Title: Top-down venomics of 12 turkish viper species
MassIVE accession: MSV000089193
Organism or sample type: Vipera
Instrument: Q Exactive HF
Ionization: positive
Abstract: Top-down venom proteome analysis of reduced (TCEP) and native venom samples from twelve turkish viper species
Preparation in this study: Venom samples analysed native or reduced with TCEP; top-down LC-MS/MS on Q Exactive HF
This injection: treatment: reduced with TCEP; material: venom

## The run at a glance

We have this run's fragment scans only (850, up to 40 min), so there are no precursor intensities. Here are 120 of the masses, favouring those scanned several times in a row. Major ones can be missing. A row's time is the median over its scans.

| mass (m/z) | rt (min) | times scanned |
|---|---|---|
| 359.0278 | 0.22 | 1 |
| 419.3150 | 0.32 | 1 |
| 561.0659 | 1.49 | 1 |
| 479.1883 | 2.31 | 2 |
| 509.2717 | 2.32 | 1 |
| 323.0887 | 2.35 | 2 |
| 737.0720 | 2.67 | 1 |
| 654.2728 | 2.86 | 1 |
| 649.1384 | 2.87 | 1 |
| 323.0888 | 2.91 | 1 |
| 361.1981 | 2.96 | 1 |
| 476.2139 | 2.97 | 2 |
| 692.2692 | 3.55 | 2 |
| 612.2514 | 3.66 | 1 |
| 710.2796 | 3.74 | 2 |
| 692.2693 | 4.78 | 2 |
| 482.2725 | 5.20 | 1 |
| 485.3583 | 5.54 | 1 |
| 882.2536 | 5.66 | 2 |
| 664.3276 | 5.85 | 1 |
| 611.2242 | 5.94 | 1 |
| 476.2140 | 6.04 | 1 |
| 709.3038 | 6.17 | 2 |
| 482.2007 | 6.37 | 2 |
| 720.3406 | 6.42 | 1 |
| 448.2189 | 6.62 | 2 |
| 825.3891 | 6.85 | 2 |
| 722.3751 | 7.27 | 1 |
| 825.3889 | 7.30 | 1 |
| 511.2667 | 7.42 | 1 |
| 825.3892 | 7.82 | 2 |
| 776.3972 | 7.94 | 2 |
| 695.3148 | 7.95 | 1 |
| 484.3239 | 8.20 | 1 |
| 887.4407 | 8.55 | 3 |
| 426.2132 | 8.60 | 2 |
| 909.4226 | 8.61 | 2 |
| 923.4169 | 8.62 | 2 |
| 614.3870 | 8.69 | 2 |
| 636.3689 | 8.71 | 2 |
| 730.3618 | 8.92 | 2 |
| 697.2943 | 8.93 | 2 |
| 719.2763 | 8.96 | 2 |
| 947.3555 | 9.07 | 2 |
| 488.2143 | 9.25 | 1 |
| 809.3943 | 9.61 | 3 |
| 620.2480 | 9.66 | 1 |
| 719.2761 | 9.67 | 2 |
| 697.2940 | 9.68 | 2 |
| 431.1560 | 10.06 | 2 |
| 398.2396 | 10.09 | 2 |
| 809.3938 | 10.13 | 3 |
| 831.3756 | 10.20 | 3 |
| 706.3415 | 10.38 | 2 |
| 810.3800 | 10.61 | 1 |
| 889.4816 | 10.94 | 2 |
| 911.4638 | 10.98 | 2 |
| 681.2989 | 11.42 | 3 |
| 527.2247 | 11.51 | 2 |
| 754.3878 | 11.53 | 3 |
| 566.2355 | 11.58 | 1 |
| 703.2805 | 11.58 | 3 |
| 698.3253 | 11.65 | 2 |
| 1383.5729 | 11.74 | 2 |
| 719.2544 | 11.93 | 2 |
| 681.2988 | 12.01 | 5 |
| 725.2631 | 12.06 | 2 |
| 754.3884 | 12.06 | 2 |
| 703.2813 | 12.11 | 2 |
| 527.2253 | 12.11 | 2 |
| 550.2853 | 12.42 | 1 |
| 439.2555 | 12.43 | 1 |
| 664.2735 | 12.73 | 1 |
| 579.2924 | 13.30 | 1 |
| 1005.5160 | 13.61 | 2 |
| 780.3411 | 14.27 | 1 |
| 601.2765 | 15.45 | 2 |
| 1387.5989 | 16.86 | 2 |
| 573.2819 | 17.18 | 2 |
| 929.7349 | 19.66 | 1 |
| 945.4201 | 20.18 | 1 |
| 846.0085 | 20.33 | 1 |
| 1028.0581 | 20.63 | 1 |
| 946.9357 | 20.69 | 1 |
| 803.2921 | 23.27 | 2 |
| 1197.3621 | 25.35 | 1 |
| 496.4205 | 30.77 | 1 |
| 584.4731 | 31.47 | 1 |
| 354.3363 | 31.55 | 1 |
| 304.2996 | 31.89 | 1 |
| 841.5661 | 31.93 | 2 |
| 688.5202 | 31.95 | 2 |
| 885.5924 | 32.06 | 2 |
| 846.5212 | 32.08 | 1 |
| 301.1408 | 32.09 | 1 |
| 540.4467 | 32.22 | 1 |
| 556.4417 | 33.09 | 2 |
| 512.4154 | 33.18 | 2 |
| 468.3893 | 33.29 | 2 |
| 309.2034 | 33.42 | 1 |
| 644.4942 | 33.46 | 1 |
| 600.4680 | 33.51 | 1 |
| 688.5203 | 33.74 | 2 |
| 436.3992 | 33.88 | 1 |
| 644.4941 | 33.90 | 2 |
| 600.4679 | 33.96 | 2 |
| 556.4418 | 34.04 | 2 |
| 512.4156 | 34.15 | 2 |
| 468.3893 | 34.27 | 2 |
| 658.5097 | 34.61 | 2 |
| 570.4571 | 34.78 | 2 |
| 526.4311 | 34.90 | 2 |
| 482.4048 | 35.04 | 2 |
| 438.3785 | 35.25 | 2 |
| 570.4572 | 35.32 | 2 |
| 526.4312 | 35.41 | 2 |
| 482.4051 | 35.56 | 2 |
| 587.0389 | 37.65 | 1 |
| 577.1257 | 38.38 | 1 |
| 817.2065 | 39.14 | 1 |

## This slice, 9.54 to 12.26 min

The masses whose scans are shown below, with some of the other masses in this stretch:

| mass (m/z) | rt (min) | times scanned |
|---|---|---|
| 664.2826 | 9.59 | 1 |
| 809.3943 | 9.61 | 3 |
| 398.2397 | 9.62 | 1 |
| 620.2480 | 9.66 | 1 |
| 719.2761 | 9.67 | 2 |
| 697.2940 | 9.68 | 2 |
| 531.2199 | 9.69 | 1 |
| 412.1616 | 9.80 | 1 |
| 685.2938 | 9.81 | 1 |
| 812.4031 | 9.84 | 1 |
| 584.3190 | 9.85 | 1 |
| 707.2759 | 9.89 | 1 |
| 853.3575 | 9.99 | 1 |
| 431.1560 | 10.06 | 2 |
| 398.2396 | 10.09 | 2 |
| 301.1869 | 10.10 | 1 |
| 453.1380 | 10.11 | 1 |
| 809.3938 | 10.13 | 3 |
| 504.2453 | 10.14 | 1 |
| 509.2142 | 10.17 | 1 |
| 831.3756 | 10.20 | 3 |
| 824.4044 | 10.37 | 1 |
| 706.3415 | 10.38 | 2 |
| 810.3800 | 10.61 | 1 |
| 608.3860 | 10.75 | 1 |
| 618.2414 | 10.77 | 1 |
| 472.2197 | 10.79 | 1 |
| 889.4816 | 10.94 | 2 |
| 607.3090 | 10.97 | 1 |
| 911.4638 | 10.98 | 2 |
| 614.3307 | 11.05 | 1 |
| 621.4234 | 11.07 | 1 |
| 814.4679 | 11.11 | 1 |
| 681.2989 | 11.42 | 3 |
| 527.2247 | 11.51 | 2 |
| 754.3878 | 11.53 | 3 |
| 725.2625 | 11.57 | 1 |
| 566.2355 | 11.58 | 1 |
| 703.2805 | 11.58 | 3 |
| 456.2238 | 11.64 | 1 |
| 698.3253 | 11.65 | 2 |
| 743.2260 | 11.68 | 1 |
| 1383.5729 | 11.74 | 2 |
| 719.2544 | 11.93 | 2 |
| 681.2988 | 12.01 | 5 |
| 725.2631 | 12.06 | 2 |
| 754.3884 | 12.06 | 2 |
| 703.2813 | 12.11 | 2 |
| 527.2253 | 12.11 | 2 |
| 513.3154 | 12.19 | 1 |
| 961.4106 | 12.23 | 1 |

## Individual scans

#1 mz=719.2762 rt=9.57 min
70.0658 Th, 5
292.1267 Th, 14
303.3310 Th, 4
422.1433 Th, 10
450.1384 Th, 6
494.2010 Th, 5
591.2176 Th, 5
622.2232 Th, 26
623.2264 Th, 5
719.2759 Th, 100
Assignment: Likely formula C32H40N8O10 ([M+Na]+, ion C32H40N8NaO10+). Another ion of the same compound would help confirm this.
Assigned peaks:
70.0658: C4H8N+
622.2232: C27H33N7NaO9+ (C5H7NO lost)
719.2759: C32H40N8NaO10+ precursor

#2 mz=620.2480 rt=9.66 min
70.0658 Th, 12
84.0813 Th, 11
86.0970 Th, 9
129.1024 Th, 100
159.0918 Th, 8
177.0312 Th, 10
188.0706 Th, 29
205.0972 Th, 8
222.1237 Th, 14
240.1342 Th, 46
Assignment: Fragments with one fitting formula: 159.0918 C10H11N2+, 129.1024 C6H13N2O+, 86.0970 C5H12N+, 84.0813 C5H10N+, 70.0658 C4H8N+.

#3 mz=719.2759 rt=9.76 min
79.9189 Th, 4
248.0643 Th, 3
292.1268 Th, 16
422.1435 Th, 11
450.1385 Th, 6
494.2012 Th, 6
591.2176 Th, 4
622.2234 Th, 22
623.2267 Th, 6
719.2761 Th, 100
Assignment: Likely formula C32H40N8O10 ([M+Na]+, ion C32H40N8NaO10+). Likely class: Polypeptides. Another ion of the same compound would help confirm this.
Assigned peaks:
622.2234: C27H33N7NaO9+ (C5H7NO lost)
719.2761: C32H40N8NaO10+ precursor

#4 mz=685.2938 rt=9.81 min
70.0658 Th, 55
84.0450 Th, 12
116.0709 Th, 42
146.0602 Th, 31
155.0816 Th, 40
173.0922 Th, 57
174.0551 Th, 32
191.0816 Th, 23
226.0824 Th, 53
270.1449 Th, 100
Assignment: Fragments with one fitting formula: 173.0922 C7H13N2O3+, 116.0709 C5H10NO2+, 84.0450 C4H6NO+, 70.0658 C4H8N+.

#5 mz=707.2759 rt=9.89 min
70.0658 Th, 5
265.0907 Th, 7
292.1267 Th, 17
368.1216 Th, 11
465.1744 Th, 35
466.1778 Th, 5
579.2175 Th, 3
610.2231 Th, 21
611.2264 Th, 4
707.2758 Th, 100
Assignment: Fragments with one fitting formula: 70.0658 C4H8N+.

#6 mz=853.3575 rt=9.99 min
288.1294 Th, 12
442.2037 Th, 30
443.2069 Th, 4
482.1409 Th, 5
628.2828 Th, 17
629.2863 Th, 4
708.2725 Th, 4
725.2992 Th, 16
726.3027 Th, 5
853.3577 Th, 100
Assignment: No confident match or formula.

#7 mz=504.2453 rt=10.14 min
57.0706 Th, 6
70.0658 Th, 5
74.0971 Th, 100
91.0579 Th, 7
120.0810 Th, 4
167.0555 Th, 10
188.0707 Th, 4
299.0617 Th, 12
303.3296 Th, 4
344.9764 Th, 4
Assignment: Fragments with one fitting formula: 74.0971 C4H12N+, 57.0706 C4H9+.

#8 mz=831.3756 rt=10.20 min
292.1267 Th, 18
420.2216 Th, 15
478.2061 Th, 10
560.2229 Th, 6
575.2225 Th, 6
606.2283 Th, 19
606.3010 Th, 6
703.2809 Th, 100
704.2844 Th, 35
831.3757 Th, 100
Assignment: Likely formula C38H52N10O10 ([M+Na]+, ion C38H52N10NaO10+). Another ion of the same compound would help confirm this.
Assigned peaks:
703.2809: C32H40N8NaO9+
831.3757: C38H52N10NaO10+ precursor

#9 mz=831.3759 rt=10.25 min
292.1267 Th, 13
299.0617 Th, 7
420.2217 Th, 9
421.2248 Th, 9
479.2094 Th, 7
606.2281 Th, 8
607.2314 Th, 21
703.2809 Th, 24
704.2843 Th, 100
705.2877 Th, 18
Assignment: Likely formula C38H52N10O10 ([M+Na]+, ion C38H52N10NaO10+). Another ion of the same compound would help confirm this.
Assigned peaks:
703.2809: C32H40N8NaO9+

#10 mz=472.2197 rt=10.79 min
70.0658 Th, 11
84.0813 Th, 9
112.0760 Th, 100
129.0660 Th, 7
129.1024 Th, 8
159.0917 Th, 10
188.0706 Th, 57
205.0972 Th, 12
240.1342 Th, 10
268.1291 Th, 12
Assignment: Fragments with one fitting formula: 159.0917 C10H11N2+, 129.1024 C6H13N2O+, 129.0660 C5H9N2O2+, 112.0760 C6H10NO+, 84.0813 C5H10N+, 70.0658 C4H8N+.

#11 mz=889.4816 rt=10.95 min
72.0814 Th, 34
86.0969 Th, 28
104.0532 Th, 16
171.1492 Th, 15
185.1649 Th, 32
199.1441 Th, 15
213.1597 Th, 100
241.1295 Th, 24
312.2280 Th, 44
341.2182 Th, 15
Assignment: Likely formula C38H68N10O12S ([M+H]+, ion C38H69N10O12S+).
Assigned peaks:
72.0814: C4H10N+
86.0969: C5H12N+
104.0532: C4H10NS+
171.1492: C9H19N2O+
185.1649: C10H21N2O+
199.1441: C10H19N2O2+
213.1597: C11H21N2O2+

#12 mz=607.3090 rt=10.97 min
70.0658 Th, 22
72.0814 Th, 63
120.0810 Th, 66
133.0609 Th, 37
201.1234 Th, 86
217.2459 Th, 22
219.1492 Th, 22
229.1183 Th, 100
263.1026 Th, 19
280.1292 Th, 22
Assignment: Likely formula C28H42N6O9 ([M+H]+, ion C28H43N6O9+).
Assigned peaks:
70.0658: C4H8N+
72.0814: C4H10N+
120.0810: C8H10N+
133.0609: C4H9N2O3+
201.1234: C9H17N2O3+
219.1492: C13H19N2O+
229.1183: C10H17N2O4+
263.1026: C13H15N2O4+
280.1292: C13H18N3O4+

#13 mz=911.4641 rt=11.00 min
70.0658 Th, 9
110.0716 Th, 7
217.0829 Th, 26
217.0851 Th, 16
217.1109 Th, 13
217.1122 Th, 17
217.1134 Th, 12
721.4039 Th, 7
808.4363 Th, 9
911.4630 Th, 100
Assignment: Appears at about the same time as scan 11, and together they fit one molecule, C38H68N10O12S, as [M+H]+ there and [M+Na]+ here. So this ion is probably C38H68N10NaO12S+.
Assigned peaks:
70.0658: C4H8N+
110.0716: C5H8N3+
217.1122: C8H17N4OS+
911.4630: C38H68N10NaO12S+ precursor

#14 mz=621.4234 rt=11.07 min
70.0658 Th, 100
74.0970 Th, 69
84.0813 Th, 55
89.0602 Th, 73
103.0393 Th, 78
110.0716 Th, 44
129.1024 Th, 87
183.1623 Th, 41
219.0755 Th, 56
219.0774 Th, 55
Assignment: Fragments with one fitting formula: 129.1024 C6H13N2O+, 110.0716 C5H8N3+, 103.0393 C4H7O3+, 89.0602 C4H9O2+, 84.0813 C5H10N+, 74.0970 C4H12N+, 70.0658 C4H8N+.

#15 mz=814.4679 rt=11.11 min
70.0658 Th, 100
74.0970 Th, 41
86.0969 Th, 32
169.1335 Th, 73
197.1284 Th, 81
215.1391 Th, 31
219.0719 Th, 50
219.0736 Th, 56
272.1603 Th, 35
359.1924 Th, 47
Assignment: Fragments with one fitting formula: 86.0969 C5H12N+, 74.0970 C4H12N+, 70.0658 C4H8N+.

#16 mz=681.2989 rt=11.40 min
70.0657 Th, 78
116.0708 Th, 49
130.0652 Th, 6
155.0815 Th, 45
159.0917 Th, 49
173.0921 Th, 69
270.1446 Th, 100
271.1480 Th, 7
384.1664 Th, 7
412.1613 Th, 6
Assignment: Likely formula C32H40N8O9 ([M+H]+, ion C32H41N8O9+).
Chance of each structure for C32H40N8O9 [M+H]+:
NC(=O)CC(NC(=O)C1CCC(=O)N1)C(=O)NC(Cc1c[nH]c2ccccc12)C(=O)N1CCCC1C(=O)NCC(=O)N1CCCC1C(=O)O (in silico): 0.21
something else: 0.79
Assigned peaks:
70.0657: C4H8N+
116.0708: C5H10NO2+
130.0652: C9H8N+
155.0815: C7H11N2O2+
159.0917: C10H11N2+
173.0921: C7H13N2O3+

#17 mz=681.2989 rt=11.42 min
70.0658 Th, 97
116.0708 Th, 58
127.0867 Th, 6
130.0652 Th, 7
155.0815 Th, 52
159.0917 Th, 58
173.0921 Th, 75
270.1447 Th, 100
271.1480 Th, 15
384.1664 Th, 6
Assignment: Likely formula C32H40N8O9 ([M+H]+, ion C32H41N8O9+). Likely class: Polypeptides.
Chance of each structure for C32H40N8O9 [M+H]+:
NC(=O)CC(NC(=O)C1CCC(=O)N1)C(=O)NC(Cc1c[nH]c2ccccc12)C(=O)N1CCCC1C(=O)NCC(=O)N1CCCC1C(=O)O (in silico): 0.21
something else: 0.79
Assigned peaks:
70.0658: C4H8N+
116.0708: C5H10NO2+
127.0867: C6H11N2O+
130.0652: C9H8N+
155.0815: C7H11N2O2+
159.0917: C10H11N2+
173.0921: C7H13N2O3+
270.1447: C12H20N3O4+

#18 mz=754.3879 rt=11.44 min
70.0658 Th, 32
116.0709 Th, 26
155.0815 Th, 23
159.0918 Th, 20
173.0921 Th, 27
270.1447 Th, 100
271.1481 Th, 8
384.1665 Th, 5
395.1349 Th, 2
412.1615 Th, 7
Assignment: Ion formula probably C36H52N9O9+.
Assigned peaks:
70.0658: C4H8N+
116.0709: C5H10NO2+
155.0815: C7H11N2O2+
159.0918: C10H11N2+
173.0921: C7H13N2O3+
270.1447: C12H20N3O4+

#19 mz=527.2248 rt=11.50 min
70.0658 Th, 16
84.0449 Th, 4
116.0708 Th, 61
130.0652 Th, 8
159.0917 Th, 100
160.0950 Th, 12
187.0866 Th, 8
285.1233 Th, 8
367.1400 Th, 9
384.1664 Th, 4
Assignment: Likely formula C25H30N6O7 ([M+H]+, ion C25H31N6O7+). Likely class: Polypeptides.
Chance of each structure for C25H30N6O7 [M+H]+:
NC(=O)CC(NC(=O)C1CCC(=O)N1)C(=O)NC(Cc1c[nH]c2ccccc12)C(=O)N1CCCC1C(=O)O (in silico): 0.21
something else: 0.79
Assigned peaks:
70.0658: C4H8N+
116.0708: C5H10NO2+
130.0652: C9H8N+
159.0917: C10H11N2+
187.0866: C11H11N2O+
285.1233: C16H17N2O3+
367.1400: C19H19N4O4+

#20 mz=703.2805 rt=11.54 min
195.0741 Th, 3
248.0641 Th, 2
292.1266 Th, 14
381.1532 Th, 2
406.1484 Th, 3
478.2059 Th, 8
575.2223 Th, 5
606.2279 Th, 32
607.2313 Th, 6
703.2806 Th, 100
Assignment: Likely formula C32H40N8O9 ([M+Na]+, ion C32H40N8NaO9+).
Chance of each structure for C32H40N8O9 [M+Na]+:
NC(=O)CC(NC(=O)C1CCC(=O)N1)C(=O)NC(Cc1c[nH]c2ccccc12)C(=O)N1CCCC1C(=O)NCC(=O)N1CCCC1C(=O)O (in silico): 0.21
something else: 0.79
Assigned peaks:
606.2279: C27H33N7NaO8+ (C5H7NO lost)
703.2806: C32H40N8NaO9+ precursor

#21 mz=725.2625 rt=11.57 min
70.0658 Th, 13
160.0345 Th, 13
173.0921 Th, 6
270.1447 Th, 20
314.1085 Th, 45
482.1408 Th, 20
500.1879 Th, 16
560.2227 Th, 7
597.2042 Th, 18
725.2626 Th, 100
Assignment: Comes out with scan 20, and together they fit one molecule, C32H40N8O9, as [M+Na]+ there and [M+2Na-H]+ here. From this scan alone: Fragments with one fitting formula: 173.0921 C7H13N2O3+, 70.0658 C4H8N+. Ranked ion formulas (unconfirmed): C30H41N6O15+ 0.26.

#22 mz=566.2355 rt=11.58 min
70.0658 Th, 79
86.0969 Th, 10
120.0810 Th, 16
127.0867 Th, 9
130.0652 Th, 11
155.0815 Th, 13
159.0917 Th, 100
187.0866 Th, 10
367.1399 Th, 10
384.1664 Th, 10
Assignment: Likely formula C27H31N7O7 ([M+H]+, ion C27H32N7O7+).
Assigned peaks:
70.0658: C4H8N+
86.0969: C5H12N+
120.0810: C8H10N+
127.0867: C6H11N2O+
130.0652: C9H8N+
155.0815: C7H11N2O2+
159.0917: C10H11N2+
187.0866: C11H11N2O+
384.1664: C19H22N5O4+

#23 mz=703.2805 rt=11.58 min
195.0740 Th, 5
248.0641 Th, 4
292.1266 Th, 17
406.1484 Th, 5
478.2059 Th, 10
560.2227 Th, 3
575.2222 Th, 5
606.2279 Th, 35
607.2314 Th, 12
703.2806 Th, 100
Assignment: Likely formula C32H40N8O9 ([M+Na]+, ion C32H40N8NaO9+).
Chance of each structure for C32H40N8O9 [M+Na]+:
NC(=O)CC(NC(=O)C1CCC(=O)N1)C(=O)NC(Cc1c[nH]c2ccccc12)C(=O)N1CCCC1C(=O)NCC(=O)N1CCCC1C(=O)O (in silico): 0.21
something else: 0.79
Assigned peaks:
560.2227: C26H31N7NaO6+
606.2279: C27H33N7NaO8+ (C5H7NO lost)
703.2806: C32H40N8NaO9+ precursor

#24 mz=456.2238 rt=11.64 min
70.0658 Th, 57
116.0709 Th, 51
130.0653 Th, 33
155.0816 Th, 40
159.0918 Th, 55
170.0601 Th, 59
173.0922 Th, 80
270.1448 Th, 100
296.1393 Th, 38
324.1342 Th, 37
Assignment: Likely formula C23H29N5O5 ([M+H]+, ion C23H30N5O5+).
Chance of each structure for C23H29N5O5 [M+H]+:
NC(Cc1c[nH]c2ccccc12)C(=O)N1CCCC1C(=O)NCC(=O)N1CCCC1C(=O)O (in silico): 0.16
something else: 0.84
Assigned peaks:
70.0658: C4H8N+
116.0709: C5H10NO2+
130.0653: C9H8N+
155.0816: C7H11N2O2+
159.0918: C10H11N2+
170.0601: C11H8NO+
173.0922: C7H13N2O3+
270.1448: C12H20N3O4+
296.1393: C17H18N3O2+
324.1342: C18H18N3O3+

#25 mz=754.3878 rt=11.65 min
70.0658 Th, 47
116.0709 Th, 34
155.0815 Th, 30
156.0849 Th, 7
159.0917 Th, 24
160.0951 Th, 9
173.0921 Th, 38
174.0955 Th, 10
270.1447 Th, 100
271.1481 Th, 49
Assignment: Ion formula probably C36H52N9O9+.
Assigned peaks:
70.0658: C4H8N+
116.0709: C5H10NO2+
155.0815: C7H11N2O2+
159.0917: C10H11N2+
173.0921: C7H13N2O3+
270.1447: C12H20N3O4+

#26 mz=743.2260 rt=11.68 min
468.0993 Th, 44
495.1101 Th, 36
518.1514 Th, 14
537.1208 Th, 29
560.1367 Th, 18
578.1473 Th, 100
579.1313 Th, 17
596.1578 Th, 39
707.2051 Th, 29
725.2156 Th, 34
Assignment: Precursor loses 2 H2O to 707.2051.

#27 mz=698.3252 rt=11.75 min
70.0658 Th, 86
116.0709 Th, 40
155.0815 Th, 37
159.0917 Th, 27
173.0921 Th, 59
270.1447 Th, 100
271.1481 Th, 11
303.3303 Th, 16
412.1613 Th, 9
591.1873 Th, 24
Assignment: This mass peaks at the same time as that of scan 20, and together they fit one molecule, C32H40N8O9, as [M+Na]+ there and [M+NH4]+ here. So this ion is probably C32H44N9O9+.
Assigned peaks:
70.0658: C4H8N+
116.0709: C5H10NO2+
155.0815: C7H11N2O2+
159.0917: C10H11N2+
173.0921: C7H13N2O3+
270.1447: C12H20N3O4+

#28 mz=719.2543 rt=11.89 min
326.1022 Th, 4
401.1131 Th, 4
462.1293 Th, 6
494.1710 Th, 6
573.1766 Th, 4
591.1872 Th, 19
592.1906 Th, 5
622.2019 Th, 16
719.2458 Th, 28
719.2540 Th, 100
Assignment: Not annotated.

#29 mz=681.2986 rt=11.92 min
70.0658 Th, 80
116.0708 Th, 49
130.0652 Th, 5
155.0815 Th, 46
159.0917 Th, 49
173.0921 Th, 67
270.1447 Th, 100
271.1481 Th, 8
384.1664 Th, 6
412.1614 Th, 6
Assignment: Likely formula C32H40N8O9 ([M+H]+, ion C32H41N8O9+).
Chance of each structure for C32H40N8O9 [M+H]+:
NC(=O)CC(NC(=O)C1CCC(=O)N1)C(=O)NC(Cc1c[nH]c2ccccc12)C(=O)N1CCCC1C(=O)NCC(=O)N1CCCC1C(=O)O (in silico): 0.21
something else: 0.79
Assigned peaks:
70.0658: C4H8N+
116.0708: C5H10NO2+
130.0652: C9H8N+
155.0815: C7H11N2O2+
159.0917: C10H11N2+
173.0921: C7H13N2O3+
270.1447: C12H20N3O4+

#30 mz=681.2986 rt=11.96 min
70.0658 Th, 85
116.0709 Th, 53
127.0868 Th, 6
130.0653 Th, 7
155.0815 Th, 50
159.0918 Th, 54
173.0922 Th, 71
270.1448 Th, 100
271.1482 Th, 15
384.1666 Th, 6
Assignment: Likely formula C32H40N8O9 ([M+H]+, ion C32H41N8O9+). Likely class: Polypeptides.
Chance of each structure for C32H40N8O9 [M+H]+:
NC(=O)CC(NC(=O)C1CCC(=O)N1)C(=O)NC(Cc1c[nH]c2ccccc12)C(=O)N1CCCC1C(=O)NCC(=O)N1CCCC1C(=O)O (in silico): 0.21
something else: 0.79
Assigned peaks:
70.0658: C4H8N+
116.0709: C5H10NO2+
127.0868: C6H11N2O+
130.0653: C9H8N+
155.0815: C7H11N2O2+
159.0918: C10H11N2+
173.0922: C7H13N2O3+
270.1448: C12H20N3O4+

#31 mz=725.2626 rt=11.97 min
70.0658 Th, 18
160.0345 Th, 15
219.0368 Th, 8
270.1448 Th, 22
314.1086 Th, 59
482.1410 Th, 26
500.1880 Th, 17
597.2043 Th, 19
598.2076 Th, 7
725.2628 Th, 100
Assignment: Elutes with scan 29, and together they fit one molecule, C32H40N8O9, as [M+H]+ there and [M+2Na-H]+ here. Without that clue: Fragments with one fitting formula: 70.0658 C4H8N+.

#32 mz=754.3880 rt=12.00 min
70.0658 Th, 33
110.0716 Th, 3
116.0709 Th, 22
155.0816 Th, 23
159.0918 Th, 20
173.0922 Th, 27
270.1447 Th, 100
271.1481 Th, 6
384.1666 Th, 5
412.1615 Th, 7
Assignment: Ion formula probably C36H52N9O9+.
Assigned peaks:
70.0658: C4H8N+
116.0709: C5H10NO2+
155.0816: C7H11N2O2+
159.0918: C10H11N2+
173.0922: C7H13N2O3+
270.1447: C12H20N3O4+

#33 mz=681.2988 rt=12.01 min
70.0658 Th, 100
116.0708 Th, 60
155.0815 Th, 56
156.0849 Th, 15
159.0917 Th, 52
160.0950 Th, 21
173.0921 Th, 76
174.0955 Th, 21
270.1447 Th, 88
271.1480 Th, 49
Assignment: Likely formula C32H40N8O9 ([M+H]+, ion C32H41N8O9+). Likely class: Polypeptides.
Chance of each structure for C32H40N8O9 [M+H]+:
NC(=O)CC(NC(=O)C1CCC(=O)N1)C(=O)NC(Cc1c[nH]c2ccccc12)C(=O)N1CCCC1C(=O)NCC(=O)N1CCCC1C(=O)O (in silico): 0.21
something else: 0.79
Assigned peaks:
70.0658: C4H8N+
116.0708: C5H10NO2+
155.0815: C7H11N2O2+
159.0917: C10H11N2+
173.0921: C7H13N2O3+
270.1447: C12H20N3O4+

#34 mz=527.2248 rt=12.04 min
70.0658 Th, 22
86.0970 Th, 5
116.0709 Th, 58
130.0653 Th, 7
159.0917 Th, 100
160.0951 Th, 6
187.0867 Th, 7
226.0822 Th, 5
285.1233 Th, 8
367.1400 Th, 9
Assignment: Likely formula C25H30N6O7 ([M+H]+, ion C25H31N6O7+). Likely class: Polypeptides.
Chance of each structure for C25H30N6O7 [M+H]+:
NC(=O)CC(NC(=O)C1CCC(=O)N1)C(=O)NC(Cc1c[nH]c2ccccc12)C(=O)N1CCCC1C(=O)O (in silico): 0.21
something else: 0.79
Assigned peaks:
70.0658: C4H8N+
86.0970: C5H12N+
116.0709: C5H10NO2+
130.0653: C9H8N+
159.0917: C10H11N2+
187.0867: C11H11N2O+
226.0822: C9H12N3O4+
285.1233: C16H17N2O3+
367.1400: C19H19N4O4+

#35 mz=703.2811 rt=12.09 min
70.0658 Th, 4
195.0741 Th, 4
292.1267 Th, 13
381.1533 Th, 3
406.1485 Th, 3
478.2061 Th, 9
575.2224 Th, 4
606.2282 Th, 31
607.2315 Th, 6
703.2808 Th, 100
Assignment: Likely formula C32H40N8O9 ([M+Na]+, ion C32H40N8NaO9+). Likely class: Polypeptides.
Chance of each structure for C32H40N8O9 [M+Na]+:
NC(=O)CC(NC(=O)C1CCC(=O)N1)C(=O)NC(Cc1c[nH]c2ccccc12)C(=O)N1CCCC1C(=O)NCC(=O)N1CCCC1C(=O)O (in silico): 0.21
something else: 0.79
Assigned peaks:
70.0658: C4H8N+
606.2282: C27H33N7NaO8+ (C5H7NO lost)
703.2808: C32H40N8NaO9+ precursor

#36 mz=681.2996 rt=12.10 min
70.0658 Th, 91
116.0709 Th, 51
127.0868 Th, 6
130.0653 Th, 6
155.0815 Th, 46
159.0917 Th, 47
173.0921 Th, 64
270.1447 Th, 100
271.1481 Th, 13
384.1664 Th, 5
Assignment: Likely formula C32H40N8O9 ([M+H]+, ion C32H41N8O9+).
Chance of each structure for C32H40N8O9 [M+H]+:
NC(=O)CC(NC(=O)C1CCC(=O)N1)C(=O)NC(Cc1c[nH]c2ccccc12)C(=O)N1CCCC1C(=O)NCC(=O)N1CCCC1C(=O)O (in silico): 0.21
something else: 0.79
Assigned peaks:
70.0658: C4H8N+
116.0709: C5H10NO2+
127.0868: C6H11N2O+
130.0653: C9H8N+
155.0815: C7H11N2O2+
159.0917: C10H11N2+
173.0921: C7H13N2O3+
270.1447: C12H20N3O4+

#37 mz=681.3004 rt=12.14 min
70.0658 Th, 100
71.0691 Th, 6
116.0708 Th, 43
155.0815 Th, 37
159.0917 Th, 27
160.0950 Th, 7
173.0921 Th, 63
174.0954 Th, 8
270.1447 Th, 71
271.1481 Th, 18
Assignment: Composition C32H41N8O9+; not identified further. Likely class: Polypeptides.
Assigned peaks:
70.0658: C4H8N+
116.0708: C5H10NO2+
155.0815: C7H11N2O2+
159.0917: C10H11N2+
173.0921: C7H13N2O3+
270.1447: C12H20N3O4+

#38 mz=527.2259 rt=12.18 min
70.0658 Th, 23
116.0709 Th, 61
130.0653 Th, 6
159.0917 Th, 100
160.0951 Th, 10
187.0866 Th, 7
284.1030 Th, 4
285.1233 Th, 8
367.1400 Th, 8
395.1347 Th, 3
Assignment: Likely formula C25H30N6O7 ([M+H]+, ion C25H31N6O7+).
Chance of each structure for C25H30N6O7 [M+H]+:
NC(=O)CC(NC(=O)C1CCC(=O)N1)C(=O)NC(Cc1c[nH]c2ccccc12)C(=O)N1CCCC1C(=O)O (in silico): 0.21
something else: 0.79
Assigned peaks:
70.0658: C4H8N+
116.0709: C5H10NO2+
130.0653: C9H8N+
159.0917: C10H11N2+
187.0866: C11H11N2O+
285.1233: C16H17N2O3+
367.1400: C19H19N4O4+

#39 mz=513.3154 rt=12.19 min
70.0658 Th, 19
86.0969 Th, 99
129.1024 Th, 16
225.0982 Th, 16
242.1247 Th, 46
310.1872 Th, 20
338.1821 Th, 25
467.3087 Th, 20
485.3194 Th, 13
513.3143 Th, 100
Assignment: Fragments with one fitting formula: 129.1024 C6H13N2O+, 86.0969 C5H12N+, 70.0658 C4H8N+.

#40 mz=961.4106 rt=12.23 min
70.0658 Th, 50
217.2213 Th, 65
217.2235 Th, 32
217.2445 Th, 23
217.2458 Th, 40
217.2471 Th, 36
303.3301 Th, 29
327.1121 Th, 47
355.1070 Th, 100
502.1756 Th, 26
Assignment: Fragments with one fitting formula: 70.0658 C4H8N+.

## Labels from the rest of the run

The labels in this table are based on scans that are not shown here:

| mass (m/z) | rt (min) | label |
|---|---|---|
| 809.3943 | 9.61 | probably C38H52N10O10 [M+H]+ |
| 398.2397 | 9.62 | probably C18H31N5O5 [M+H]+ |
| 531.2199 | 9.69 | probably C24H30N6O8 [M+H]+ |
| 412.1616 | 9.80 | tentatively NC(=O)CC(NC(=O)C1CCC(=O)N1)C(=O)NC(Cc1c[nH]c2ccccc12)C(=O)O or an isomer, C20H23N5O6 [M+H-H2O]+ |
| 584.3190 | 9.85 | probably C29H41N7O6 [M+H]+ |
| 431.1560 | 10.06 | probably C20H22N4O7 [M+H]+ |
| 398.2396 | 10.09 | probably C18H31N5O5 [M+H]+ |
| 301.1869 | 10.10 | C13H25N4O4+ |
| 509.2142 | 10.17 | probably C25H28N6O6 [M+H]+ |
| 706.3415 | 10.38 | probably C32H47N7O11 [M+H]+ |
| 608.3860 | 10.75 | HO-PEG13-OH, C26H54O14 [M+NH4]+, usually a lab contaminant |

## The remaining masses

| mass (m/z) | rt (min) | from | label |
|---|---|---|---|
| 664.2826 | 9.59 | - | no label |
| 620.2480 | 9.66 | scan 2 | no label |
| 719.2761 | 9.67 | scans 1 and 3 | probably C32H40N8O10 [M+Na]+ |
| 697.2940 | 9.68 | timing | probably [M+H]+ of the molecule that gives 719.2761 (C32H40N8O10) |
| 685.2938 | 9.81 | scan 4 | no label |
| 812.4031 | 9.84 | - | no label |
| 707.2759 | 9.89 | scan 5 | no label |
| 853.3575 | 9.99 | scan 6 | no label |
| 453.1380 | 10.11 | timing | probably [M+Na]+ of the molecule that gives 431.1560 (C20H22N4O7) |
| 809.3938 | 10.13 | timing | probably [M+H]+ of the molecule that gives 831.3756 (C38H52N10O10) |
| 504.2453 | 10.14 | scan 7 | no label |
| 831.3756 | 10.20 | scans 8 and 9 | probably C38H52N10O10 [M+Na]+ |
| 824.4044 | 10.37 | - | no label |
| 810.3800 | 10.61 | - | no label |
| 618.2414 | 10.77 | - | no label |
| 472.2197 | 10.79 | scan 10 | no label |
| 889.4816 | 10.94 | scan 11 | probably C38H68N10O12S [M+H]+ |
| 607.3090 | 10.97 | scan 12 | probably C28H42N6O9 [M+H]+ |
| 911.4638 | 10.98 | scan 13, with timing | probably [M+Na]+ of the molecule that gives 889.4816 (C38H68N10O12S) |
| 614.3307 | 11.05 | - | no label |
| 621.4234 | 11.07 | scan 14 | no label |
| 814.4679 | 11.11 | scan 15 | no label |
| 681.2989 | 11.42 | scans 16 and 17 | probably C32H40N8O9 [M+H]+ |
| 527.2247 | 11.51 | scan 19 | probably C25H30N6O7 [M+H]+ |
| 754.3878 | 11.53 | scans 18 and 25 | tentatively C36H52N9O9+ |
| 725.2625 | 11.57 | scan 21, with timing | probably [M+2Na-H]+ of the molecule that gives 703.2805 (C32H40N8O9) |
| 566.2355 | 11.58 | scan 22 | probably C27H31N7O7 [M+H]+ |
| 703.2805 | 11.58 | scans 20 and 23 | probably C32H40N8O9 [M+Na]+ |
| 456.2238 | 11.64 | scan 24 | probably C23H29N5O5 [M+H]+ |
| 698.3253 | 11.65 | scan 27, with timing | probably [M+NH4]+ of the molecule that gives 703.2805 (C32H40N8O9) |
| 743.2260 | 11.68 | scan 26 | no label |
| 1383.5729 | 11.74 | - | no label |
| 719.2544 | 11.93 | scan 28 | no label |
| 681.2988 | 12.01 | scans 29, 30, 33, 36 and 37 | probably C32H40N8O9 [M+H]+ |
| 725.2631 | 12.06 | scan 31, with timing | probably [M+2Na-H]+ of the molecule that gives 681.2988 (C32H40N8O9) |
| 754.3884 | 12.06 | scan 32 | tentatively C36H52N9O9+ |
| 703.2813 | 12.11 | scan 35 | probably C32H40N8O9 [M+Na]+ |
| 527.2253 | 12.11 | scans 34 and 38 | probably C25H30N6O7 [M+H]+ |
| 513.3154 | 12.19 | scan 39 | no label |
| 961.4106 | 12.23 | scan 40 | no label |

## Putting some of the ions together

- At 9.67 min, 2 masses probably come from one molecule, C32H40N8O10: 719.2761 [M+Na]+ and 697.2940 [M+H]+.
- At 10.06 min, 2 masses probably come from one molecule, C20H22N4O7: 431.1560 [M+H]+ and 453.1380 [M+Na]+.
- At 10.20 min, 2 masses probably come from one molecule, C38H52N10O10: 831.3756 [M+Na]+ and 809.3938 [M+H]+.
- At 10.94 min, 2 masses probably come from one molecule, C38H68N10O12S: 889.4816 [M+H]+ and 911.4638 [M+Na]+.
- At 11.58 min, 3 masses probably come from one molecule, C32H40N8O9: 703.2805 [M+Na]+, 698.3253 [M+NH4]+ and 725.2625 [M+2Na-H]+.
- At 12.01 min, 2 masses probably come from one molecule, C32H40N8O9: 681.2988 [M+H]+ and 725.2631 [M+2Na-H]+.